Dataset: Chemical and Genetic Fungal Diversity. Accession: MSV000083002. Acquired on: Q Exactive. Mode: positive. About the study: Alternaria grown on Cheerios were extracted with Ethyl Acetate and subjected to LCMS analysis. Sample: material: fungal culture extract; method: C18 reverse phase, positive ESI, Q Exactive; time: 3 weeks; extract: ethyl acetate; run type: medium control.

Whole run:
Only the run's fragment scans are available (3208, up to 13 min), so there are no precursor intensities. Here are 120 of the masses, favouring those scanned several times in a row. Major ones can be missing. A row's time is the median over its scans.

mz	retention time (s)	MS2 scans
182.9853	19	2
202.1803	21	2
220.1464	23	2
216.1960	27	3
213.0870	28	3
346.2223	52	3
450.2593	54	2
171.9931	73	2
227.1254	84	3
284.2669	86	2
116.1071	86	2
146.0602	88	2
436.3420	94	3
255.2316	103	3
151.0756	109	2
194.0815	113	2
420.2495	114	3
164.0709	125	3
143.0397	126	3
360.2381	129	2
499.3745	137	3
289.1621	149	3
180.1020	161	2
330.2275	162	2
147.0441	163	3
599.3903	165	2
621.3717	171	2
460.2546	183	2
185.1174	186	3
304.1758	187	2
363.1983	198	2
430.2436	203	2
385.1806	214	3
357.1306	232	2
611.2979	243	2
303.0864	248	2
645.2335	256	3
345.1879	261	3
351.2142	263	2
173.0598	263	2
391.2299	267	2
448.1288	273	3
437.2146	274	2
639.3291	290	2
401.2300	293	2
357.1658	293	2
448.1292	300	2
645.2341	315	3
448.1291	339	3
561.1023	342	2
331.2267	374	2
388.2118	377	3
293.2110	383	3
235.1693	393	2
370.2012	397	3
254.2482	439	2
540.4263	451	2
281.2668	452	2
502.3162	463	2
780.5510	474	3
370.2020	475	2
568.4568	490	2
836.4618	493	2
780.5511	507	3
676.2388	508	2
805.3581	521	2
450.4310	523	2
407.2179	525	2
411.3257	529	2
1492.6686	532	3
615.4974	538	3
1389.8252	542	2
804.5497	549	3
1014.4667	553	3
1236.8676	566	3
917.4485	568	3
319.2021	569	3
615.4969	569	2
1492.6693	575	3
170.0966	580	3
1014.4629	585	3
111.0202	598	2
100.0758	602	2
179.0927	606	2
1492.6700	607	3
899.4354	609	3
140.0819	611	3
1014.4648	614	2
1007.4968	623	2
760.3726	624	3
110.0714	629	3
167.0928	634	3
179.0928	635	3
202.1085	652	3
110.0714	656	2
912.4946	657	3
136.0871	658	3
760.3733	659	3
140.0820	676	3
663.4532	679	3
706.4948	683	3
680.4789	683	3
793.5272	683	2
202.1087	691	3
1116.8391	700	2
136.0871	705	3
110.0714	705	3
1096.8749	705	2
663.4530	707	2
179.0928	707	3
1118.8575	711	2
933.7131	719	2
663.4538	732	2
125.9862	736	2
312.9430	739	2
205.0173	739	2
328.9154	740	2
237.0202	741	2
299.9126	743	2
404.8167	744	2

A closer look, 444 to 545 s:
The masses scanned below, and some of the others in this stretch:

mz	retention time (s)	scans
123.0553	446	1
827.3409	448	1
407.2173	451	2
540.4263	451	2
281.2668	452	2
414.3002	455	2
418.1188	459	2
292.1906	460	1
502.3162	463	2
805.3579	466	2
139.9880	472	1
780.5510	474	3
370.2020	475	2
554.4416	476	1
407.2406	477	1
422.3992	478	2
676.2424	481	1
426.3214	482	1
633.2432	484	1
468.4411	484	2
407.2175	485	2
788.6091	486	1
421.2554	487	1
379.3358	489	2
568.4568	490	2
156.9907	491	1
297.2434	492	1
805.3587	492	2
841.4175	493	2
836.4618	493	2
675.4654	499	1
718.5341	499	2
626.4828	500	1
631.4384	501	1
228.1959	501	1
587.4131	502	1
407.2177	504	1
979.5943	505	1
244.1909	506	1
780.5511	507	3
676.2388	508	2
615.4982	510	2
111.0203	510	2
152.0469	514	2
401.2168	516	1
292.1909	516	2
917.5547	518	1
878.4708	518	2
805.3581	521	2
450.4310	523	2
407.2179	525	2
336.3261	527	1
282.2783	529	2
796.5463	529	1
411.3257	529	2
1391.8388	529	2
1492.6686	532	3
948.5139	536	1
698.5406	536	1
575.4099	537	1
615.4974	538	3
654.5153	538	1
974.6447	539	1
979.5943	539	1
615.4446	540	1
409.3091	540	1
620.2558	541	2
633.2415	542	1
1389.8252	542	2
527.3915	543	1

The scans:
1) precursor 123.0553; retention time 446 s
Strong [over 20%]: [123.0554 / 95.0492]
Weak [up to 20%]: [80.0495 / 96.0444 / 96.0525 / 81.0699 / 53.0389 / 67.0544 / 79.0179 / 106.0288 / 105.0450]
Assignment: Composition C6H7N2O+; not identified further.

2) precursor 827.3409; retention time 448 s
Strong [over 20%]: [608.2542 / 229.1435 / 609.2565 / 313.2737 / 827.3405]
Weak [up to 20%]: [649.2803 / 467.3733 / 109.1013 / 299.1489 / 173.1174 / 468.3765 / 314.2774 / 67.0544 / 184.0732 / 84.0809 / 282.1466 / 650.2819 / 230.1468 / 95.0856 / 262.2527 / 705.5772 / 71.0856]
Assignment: By mass alone: 173.1174 C9H17O3+, 109.1013 C8H13+.

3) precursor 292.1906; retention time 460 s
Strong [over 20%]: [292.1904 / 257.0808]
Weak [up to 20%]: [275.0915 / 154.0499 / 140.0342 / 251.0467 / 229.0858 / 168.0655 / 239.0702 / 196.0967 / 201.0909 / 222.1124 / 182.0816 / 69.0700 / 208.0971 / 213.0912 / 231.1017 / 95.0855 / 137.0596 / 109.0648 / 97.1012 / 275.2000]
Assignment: Best ion formula, uncertain: C17H26NO3+. This ion alone may not settle the call.

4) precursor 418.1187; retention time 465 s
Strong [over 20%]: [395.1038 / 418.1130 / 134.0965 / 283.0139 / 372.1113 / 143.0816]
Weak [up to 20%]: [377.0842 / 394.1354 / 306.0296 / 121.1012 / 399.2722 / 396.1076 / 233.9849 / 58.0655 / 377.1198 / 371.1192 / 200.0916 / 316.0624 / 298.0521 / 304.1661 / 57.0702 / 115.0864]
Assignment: By mass alone: 143.0816 C6H11N2O2+, 134.0965 C9H12N+, 121.1012 C9H13+, 115.0864 C5H11N2O+, 58.0655 C3H8N+, 57.0702 C4H9+.

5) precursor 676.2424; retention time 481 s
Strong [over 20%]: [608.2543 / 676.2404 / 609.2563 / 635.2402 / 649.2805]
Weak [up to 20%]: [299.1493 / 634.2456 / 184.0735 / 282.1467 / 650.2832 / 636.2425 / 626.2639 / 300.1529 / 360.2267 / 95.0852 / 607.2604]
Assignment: Candidate ion formulas, none certain: C33H42NO12S+, score 0.16.

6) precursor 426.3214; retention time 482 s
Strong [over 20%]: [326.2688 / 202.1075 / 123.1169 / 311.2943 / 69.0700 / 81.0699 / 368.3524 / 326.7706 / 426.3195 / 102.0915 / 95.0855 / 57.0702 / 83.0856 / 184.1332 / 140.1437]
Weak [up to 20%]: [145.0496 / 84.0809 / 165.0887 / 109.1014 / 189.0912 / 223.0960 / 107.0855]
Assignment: Best ion formula, uncertain: C24H44NO5+.
Peak assignments:
57.0702 = C4H9+
69.0700 = C5H9+
81.0699 = C6H9+
83.0856 = C6H11+
84.0809 = C5H10N+
95.0855 = C7H11+
102.0915 = C5H12NO+
107.0855 = C8H11+
109.1014 = C8H13+
123.1169 = C9H15+
140.1437 = C9H18N+
145.0496 = C6H9O4+
184.1332 = C10H18NO2+
189.0912 = C12H13O2+
202.1075 = C9H16NO4+
223.0960 = C12H15O4+
311.2943 = C20H39O2+ loss of C4H5NO3
326.2688 = C19H36NO3+ loss of C5H8O2
426.3195 = C24H44NO5+ (precursor)

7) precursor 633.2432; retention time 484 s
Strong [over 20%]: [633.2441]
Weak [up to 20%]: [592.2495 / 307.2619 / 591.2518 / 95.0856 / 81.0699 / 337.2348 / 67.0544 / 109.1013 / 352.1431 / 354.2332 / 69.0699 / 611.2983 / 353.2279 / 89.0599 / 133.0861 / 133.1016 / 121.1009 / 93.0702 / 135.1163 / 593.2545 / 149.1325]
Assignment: By mass alone: 149.1325 C11H17+, 135.1163 C10H15+, 133.1016 C10H13+, 133.0861 C6H13O3+, 121.1009 C9H13+, 109.1013 C8H13+, 95.0856 C7H11+, 93.0702 C7H9+, 89.0599 C4H9O2+, 81.0699 C6H9+, 69.0699 C5H9+, 67.0544 C5H7+.

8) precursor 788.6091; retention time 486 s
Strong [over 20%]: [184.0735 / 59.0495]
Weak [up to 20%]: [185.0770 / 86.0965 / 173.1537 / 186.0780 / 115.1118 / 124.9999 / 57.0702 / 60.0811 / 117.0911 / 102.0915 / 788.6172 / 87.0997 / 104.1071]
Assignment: By mass alone: 173.1537 C10H21O2+, 115.1118 C7H15O+, 86.0965 C5H12N+, 59.0495 C3H7O+.

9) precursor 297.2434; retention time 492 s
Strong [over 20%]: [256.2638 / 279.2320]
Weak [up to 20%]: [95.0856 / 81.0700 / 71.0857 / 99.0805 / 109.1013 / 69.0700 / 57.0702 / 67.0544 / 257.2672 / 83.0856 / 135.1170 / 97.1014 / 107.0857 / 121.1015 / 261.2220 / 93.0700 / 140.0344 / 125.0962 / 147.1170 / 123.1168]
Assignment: Composition C18H33O3+; not identified further. Much of the strong signal is not assigned to this ion.

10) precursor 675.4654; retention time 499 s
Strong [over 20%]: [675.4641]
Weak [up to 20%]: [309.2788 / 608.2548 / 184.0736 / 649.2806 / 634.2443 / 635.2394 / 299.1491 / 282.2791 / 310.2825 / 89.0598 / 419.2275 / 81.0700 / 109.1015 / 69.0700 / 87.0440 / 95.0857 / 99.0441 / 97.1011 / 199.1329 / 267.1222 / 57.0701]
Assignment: Composition C34H68NaO11+; not identified further. This ion alone may not settle the call.

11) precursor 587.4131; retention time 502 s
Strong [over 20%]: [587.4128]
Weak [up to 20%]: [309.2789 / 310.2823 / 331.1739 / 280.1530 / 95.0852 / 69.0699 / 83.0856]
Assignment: Tentatively CCCCCCCCCCCCCCCC(=O)OCCOCCOCCOCCOCCOCCOCCO or a related isomer (C30H60O9, [M+Na]+). This ion alone may not settle the call.
Peak assignments:
69.0699 = C5H9+
95.0852 = C7H11+
309.2789 = C20H37O2+
331.1739 = C14H28NaO7+
587.4128 = C30H60NaO9+ (precursor)

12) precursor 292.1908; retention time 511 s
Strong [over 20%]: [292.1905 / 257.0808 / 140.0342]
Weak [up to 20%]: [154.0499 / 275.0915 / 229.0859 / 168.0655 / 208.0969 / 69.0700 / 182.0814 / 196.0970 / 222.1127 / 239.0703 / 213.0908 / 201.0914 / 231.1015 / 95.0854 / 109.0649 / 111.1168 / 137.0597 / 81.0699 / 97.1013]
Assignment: Likely formula C17H25NO3 ([M+H]+, ion C17H26NO3+).
Possible structures for C17H25NO3 [M+H]+ (probability):
Fusaricide, CCC1Oc2ccn(O)c(=O)c2C2C(C)CC(C)CC12C, p=0.22
Chromenopyridin A, COn1ccc2c(c1=O)C1C(C)CC(C)CC1(C)C(C)O2, p=0.03
CCC1CC(C)CC2(C)C(C)Oc3ccn(O)c(=O)c3C12 (in silico), p=0.03
other, p=0.72
Peak assignments:
69.0700 = C5H9+
81.0699 = C6H9+
95.0854 = C7H11+ loss of C10H15NO3
97.1013 = C7H13+ loss of C10H13NO3
109.0649 = C7H9O+ loss of C10H17NO2
111.1168 = C8H15+ loss of C9H11NO3
137.0597 = C8H9O2+ loss of C9H17NO
140.0342 = C6H6NO3+ loss of C11H20
154.0499 = C7H8NO3+ loss of C10H18
168.0655 = C8H10NO3+ loss of C9H16
182.0814 = C9H12NO3+ loss of C8H14
196.0970 = C10H14NO3+ loss of C7H12
208.0969 = C11H14NO3+ loss of C6H12
222.1127 = C12H16NO3+ loss of C5H10
292.1905 = C17H26NO3+ (precursor)

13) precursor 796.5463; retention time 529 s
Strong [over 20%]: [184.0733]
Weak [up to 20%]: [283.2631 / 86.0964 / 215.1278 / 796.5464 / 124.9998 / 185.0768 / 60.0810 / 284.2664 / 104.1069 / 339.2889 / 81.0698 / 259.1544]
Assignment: Likely formula C44H78NO9P ([M+H]+, ion C44H79NO9P+).
Peak assignments:
86.0964 = C5H12N+
124.9998 = C2H6O4P+
184.0733 = C5H15NO4P+
215.1278 = C11H19O4+
283.2631 = C18H35O2+
796.5464 = C44H79NO9P+ (precursor)

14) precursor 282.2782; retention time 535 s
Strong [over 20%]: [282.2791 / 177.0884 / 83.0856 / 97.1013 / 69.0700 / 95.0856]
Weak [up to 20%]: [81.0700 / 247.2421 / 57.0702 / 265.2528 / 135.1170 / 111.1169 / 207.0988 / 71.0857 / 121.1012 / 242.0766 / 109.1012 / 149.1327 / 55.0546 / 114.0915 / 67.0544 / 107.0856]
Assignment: Composition C18H36NO+; not identified further. Class: Fatty Acyls.
Peak assignments:
55.0546 = C4H7+
57.0702 = C4H9+
67.0544 = C5H7+
69.0700 = C5H9+
71.0857 = C5H11+
81.0700 = C6H9+
83.0856 = C6H11+ loss of C12H25NO
95.0856 = C7H11+ loss of C11H25NO
97.1013 = C7H13+ loss of C11H23NO
107.0856 = C8H11+
109.1012 = C8H13+ loss of C10H23NO
111.1169 = C8H15+ loss of C10H21NO
114.0915 = C6H12NO+ loss of C12H24
121.1012 = C9H13+
135.1170 = C10H15+
149.1327 = C11H17+
247.2421 = C18H31+ loss of H2O + NH3
265.2528 = C18H33O+ loss of NH3
282.2791 = C18H36NO+ (precursor)

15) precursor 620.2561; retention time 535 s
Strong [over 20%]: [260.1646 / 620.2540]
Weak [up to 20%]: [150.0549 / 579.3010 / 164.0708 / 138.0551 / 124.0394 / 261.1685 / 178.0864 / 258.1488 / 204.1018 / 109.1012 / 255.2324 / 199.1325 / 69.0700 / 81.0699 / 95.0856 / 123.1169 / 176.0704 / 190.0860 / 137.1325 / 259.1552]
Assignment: Candidate ion formulas, none certain: C27H42NO15+, score 0.48. By mass alone: 138.0551 C7H8NO2+, 124.0394 C6H6NO2+.

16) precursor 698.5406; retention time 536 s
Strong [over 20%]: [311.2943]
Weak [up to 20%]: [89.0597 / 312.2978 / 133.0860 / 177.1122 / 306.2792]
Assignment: [M+NH4]+ of C36H72O11; probably CCCCCCCCCCCCCCCCCC(=O)OCCOCCOCCOCCOCCOCCOCCOCCOCCO or a near isomer.
Peak assignments:
89.0597 = C4H9O2+
133.0860 = C6H13O3+
311.2943 = C20H39O2+

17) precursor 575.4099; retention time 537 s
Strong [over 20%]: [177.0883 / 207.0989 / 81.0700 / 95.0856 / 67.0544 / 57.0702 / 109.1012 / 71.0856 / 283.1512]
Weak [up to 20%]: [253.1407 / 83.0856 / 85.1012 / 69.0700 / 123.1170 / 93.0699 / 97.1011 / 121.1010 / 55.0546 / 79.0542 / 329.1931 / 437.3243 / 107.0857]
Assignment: Best ion formula, uncertain: C38H55O4+. This ion alone may not settle the call.
Peak assignments:
55.0546 = C4H7+
57.0702 = C4H9+
67.0544 = C5H7+
69.0700 = C5H9+
71.0856 = C5H11+
79.0542 = C6H7+
81.0700 = C6H9+
83.0856 = C6H11+
85.1012 = C6H13+
93.0699 = C7H9+
95.0856 = C7H11+
97.1011 = C7H13+
107.0857 = C8H11+
109.1012 = C8H13+
121.1010 = C9H13+
123.1170 = C9H15+

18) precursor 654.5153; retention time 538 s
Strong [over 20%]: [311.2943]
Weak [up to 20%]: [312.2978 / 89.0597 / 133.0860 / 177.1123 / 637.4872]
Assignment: [M+NH4]+ of C34H68O10; probably CCCCCCCCCCCCCCCCCC(=O)OCCOCCOCCOCCOCCOCCOCCOCCO or a near isomer.
Peak assignments:
311.2943 = C20H39O2+

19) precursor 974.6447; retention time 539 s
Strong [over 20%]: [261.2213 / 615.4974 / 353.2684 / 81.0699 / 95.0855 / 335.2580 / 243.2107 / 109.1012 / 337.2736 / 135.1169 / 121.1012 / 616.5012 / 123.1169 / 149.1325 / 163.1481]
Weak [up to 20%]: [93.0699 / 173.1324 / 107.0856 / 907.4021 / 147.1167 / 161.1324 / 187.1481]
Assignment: By mass alone: 173.1324 C13H17+, 163.1481 C12H19+, 161.1324 C12H17+, 149.1325 C11H17+, 147.1167 C11H15+, 135.1169 C10H15+, 123.1169 C9H15+, 121.1012 C9H13+, 109.1012 C8H13+, 107.0856 C8H11+, 95.0855 C7H11+, 93.0699 C7H9+, 81.0699 C6H9+.

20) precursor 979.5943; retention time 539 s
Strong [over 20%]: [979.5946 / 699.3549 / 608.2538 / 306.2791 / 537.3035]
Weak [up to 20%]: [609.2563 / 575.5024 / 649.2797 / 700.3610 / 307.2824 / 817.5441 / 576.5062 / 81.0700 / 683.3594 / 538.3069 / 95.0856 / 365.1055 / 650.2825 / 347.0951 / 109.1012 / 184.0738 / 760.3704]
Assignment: Neutral losses: C6H10O5 to 817.5441. By mass alone: 109.1012 C8H13+, 95.0856 C7H11+, 81.0700 C6H9+.

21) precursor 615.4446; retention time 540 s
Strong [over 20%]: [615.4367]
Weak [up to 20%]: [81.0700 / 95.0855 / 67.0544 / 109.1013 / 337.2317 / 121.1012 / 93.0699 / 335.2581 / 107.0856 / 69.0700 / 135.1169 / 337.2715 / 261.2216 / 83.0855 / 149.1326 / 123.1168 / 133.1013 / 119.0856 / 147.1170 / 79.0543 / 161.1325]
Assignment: Candidate ion formulas, none certain: C32H64NaO9+, score 0.11. By mass alone: 161.1325 C12H17+, 149.1326 C11H17+, 147.1170 C11H15+, 135.1169 C10H15+, 133.1013 C10H13+, 123.1168 C9H15+, 121.1012 C9H13+, 119.0856 C9H11+, 109.1013 C8H13+, 107.0856 C8H11+, 95.0855 C7H11+, 93.0699 C7H9+, 83.0855 C6H11+, 81.0700 C6H9+, 79.0543 C6H7+, 69.0700 C5H9+, 67.0544 C5H7+.

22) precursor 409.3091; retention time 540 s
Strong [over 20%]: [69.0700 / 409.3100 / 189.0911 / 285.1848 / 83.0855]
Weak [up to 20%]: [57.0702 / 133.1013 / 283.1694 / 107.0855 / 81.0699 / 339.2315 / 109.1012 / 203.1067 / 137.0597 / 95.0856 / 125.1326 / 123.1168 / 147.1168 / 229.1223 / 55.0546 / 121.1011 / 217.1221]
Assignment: Likely formula C28H40O2 ([M+H]+, ion C28H41O2+).
Possible structures for C28H40O2 [M+H]+ (probability):
ganodesterone, CC(C)C(C)C=CC(C)C1CCC2C3=CC(=O)C4=CC(=O)CCC4(C)C3CCC21C, p=0.14
CC(C)C(C)C=CC(C)C1CCC2C3=C(CCC21C)C1(C)CCC(=O)CC1=CC3=O (in silico), p=0.10
other, p=0.76
Peak assignments:
55.0546 = C4H7+
57.0702 = C4H9+
69.0700 = C5H9+
81.0699 = C6H9+
83.0855 = C6H11+
95.0856 = C7H11+
107.0855 = C8H11+
109.1012 = C8H13+
121.1011 = C9H13+
123.1168 = C9H15+
125.1326 = C9H17+
133.1013 = C10H13+
137.0597 = C8H9O2+
147.1168 = C11H15+
189.0911 = C12H13O2+
203.1067 = C13H15O2+
217.1221 = C14H17O2+ loss of C14H24
229.1223 = C15H17O2+ loss of C13H24
283.1694 = C19H23O2+ loss of C9H18
285.1848 = C19H25O2+ loss of C9H16
339.2315 = C23H31O2+ loss of C5H10
409.3100 = C28H41O2+ (precursor)

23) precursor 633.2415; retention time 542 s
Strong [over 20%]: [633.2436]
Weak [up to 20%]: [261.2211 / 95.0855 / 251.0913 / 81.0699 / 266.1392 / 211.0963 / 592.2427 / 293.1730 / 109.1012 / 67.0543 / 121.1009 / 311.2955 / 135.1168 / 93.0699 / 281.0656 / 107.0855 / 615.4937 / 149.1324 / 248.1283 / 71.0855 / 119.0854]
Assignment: Candidate ion formulas, none certain: C26H41N4O12S+, score 0.08. By mass alone: 149.1324 C11H17+, 135.1168 C10H15+, 121.1009 C9H13+, 119.0854 C9H11+, 109.1012 C8H13+, 107.0855 C8H11+, 95.0855 C7H11+, 93.0699 C7H9+, 81.0699 C6H9+, 71.0855 C5H11+, 67.0543 C5H7+.

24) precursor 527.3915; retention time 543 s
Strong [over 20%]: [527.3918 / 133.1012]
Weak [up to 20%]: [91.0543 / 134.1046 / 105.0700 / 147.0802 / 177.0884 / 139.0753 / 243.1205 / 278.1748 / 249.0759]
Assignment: Likely formula C28H56O7 ([M+Na]+, ion C28H56NaO7+).
Possible structures for C28H56O7 [M+Na]+ (probability):
CCCCCCCCCCCCCCCCCC(=O)OCCOCCOCCOCCOCCO, p=0.19
CCCCCCCCCCCCCCCC(=O)OCCOCCOCCOCCOCCOCC, p=0.09
other, p=0.72
Peak assignments:
91.0543 = C7H7+
133.1012 = C10H13+
527.3918 = C28H56NaO7+ (precursor)

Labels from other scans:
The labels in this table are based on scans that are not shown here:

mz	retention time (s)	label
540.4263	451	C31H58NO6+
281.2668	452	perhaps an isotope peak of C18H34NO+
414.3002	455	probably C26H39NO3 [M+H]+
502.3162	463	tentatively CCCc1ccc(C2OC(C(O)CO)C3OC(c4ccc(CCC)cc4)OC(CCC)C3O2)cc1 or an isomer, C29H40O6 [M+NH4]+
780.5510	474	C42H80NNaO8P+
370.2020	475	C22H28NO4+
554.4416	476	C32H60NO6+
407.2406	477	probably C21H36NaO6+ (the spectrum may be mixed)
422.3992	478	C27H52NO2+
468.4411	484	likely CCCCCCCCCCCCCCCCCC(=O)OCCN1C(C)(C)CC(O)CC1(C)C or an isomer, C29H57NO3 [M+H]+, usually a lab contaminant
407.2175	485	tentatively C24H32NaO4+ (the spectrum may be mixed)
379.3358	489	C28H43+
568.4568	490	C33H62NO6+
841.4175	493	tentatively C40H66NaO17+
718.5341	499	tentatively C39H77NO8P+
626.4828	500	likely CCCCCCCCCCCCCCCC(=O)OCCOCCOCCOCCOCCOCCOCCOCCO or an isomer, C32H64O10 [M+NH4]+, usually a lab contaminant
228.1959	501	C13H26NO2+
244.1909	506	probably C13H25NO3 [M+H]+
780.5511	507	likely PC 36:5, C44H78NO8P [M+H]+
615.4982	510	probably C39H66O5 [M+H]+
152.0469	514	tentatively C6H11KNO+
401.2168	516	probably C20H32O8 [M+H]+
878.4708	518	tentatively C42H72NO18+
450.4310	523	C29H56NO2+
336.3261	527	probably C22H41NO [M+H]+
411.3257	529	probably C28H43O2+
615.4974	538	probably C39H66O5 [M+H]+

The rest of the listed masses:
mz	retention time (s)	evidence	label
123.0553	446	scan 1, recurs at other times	probably C6H7N2O+ (perhaps background, or a peak's tail)
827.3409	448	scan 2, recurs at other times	no label (perhaps background, or a peak's tail)
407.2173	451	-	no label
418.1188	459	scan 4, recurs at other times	no label (perhaps background, or a peak's tail)
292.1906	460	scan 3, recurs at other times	tentatively C17H26NO3+ (perhaps background, or a peak's tail)
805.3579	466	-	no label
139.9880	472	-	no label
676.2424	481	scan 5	no label
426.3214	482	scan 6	tentatively C24H44NO5+
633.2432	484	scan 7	no label
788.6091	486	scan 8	no label
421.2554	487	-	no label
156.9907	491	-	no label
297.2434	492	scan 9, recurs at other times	probably C18H33O3+ (the spectrum may be mixed) (perhaps background, or a peak's tail)
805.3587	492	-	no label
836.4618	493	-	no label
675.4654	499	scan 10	probably C34H68NaO11+
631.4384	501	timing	probably [M+Na]+ of the molecule that gives 626.4828 (C32H64O10), usually a lab contaminant
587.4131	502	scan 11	tentatively CCCCCCCCCCCCCCCC(=O)OCCOCCOCCOCCOCCOCCOCCO or an isomer, C30H60O9 [M+Na]+, usually a lab contaminant
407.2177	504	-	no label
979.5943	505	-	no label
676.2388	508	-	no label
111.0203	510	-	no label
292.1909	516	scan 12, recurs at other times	probably C17H25NO3 [M+H]+ (perhaps background, or a peak's tail)
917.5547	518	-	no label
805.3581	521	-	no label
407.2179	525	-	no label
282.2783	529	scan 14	C18H36NO+
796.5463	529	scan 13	probably C44H78NO9P [M+H]+
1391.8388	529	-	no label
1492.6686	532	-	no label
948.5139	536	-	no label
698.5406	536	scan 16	likely CCCCCCCCCCCCCCCCCC(=O)OCCOCCOCCOCCOCCOCCOCCOCCOCCO or an isomer, C36H72O11 [M+NH4]+, usually a lab contaminant
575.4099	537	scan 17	tentatively C38H55O4+
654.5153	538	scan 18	likely CCCCCCCCCCCCCCCCCC(=O)OCCOCCOCCOCCOCCOCCOCCOCCO or an isomer, C34H68O10 [M+NH4]+, usually a lab contaminant
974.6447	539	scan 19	no label
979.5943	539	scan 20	no label
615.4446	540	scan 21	no label
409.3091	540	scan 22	probably C28H40O2 [M+H]+
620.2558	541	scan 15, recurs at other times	no label (perhaps background, or a peak's tail)
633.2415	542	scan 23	no label
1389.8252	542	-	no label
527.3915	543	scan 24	probably C28H56O7 [M+Na]+

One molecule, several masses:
- At 500 s, 2 masses probably come from one molecule, likely CCCCCCCCCCCCCCCC(=O)OCCOCCOCCOCCOCCOCCOCCOCCO or an isomer (C32H64O10), usually a lab contaminant: 626.4828 [M+NH4]+ and 631.4384 [M+Na]+.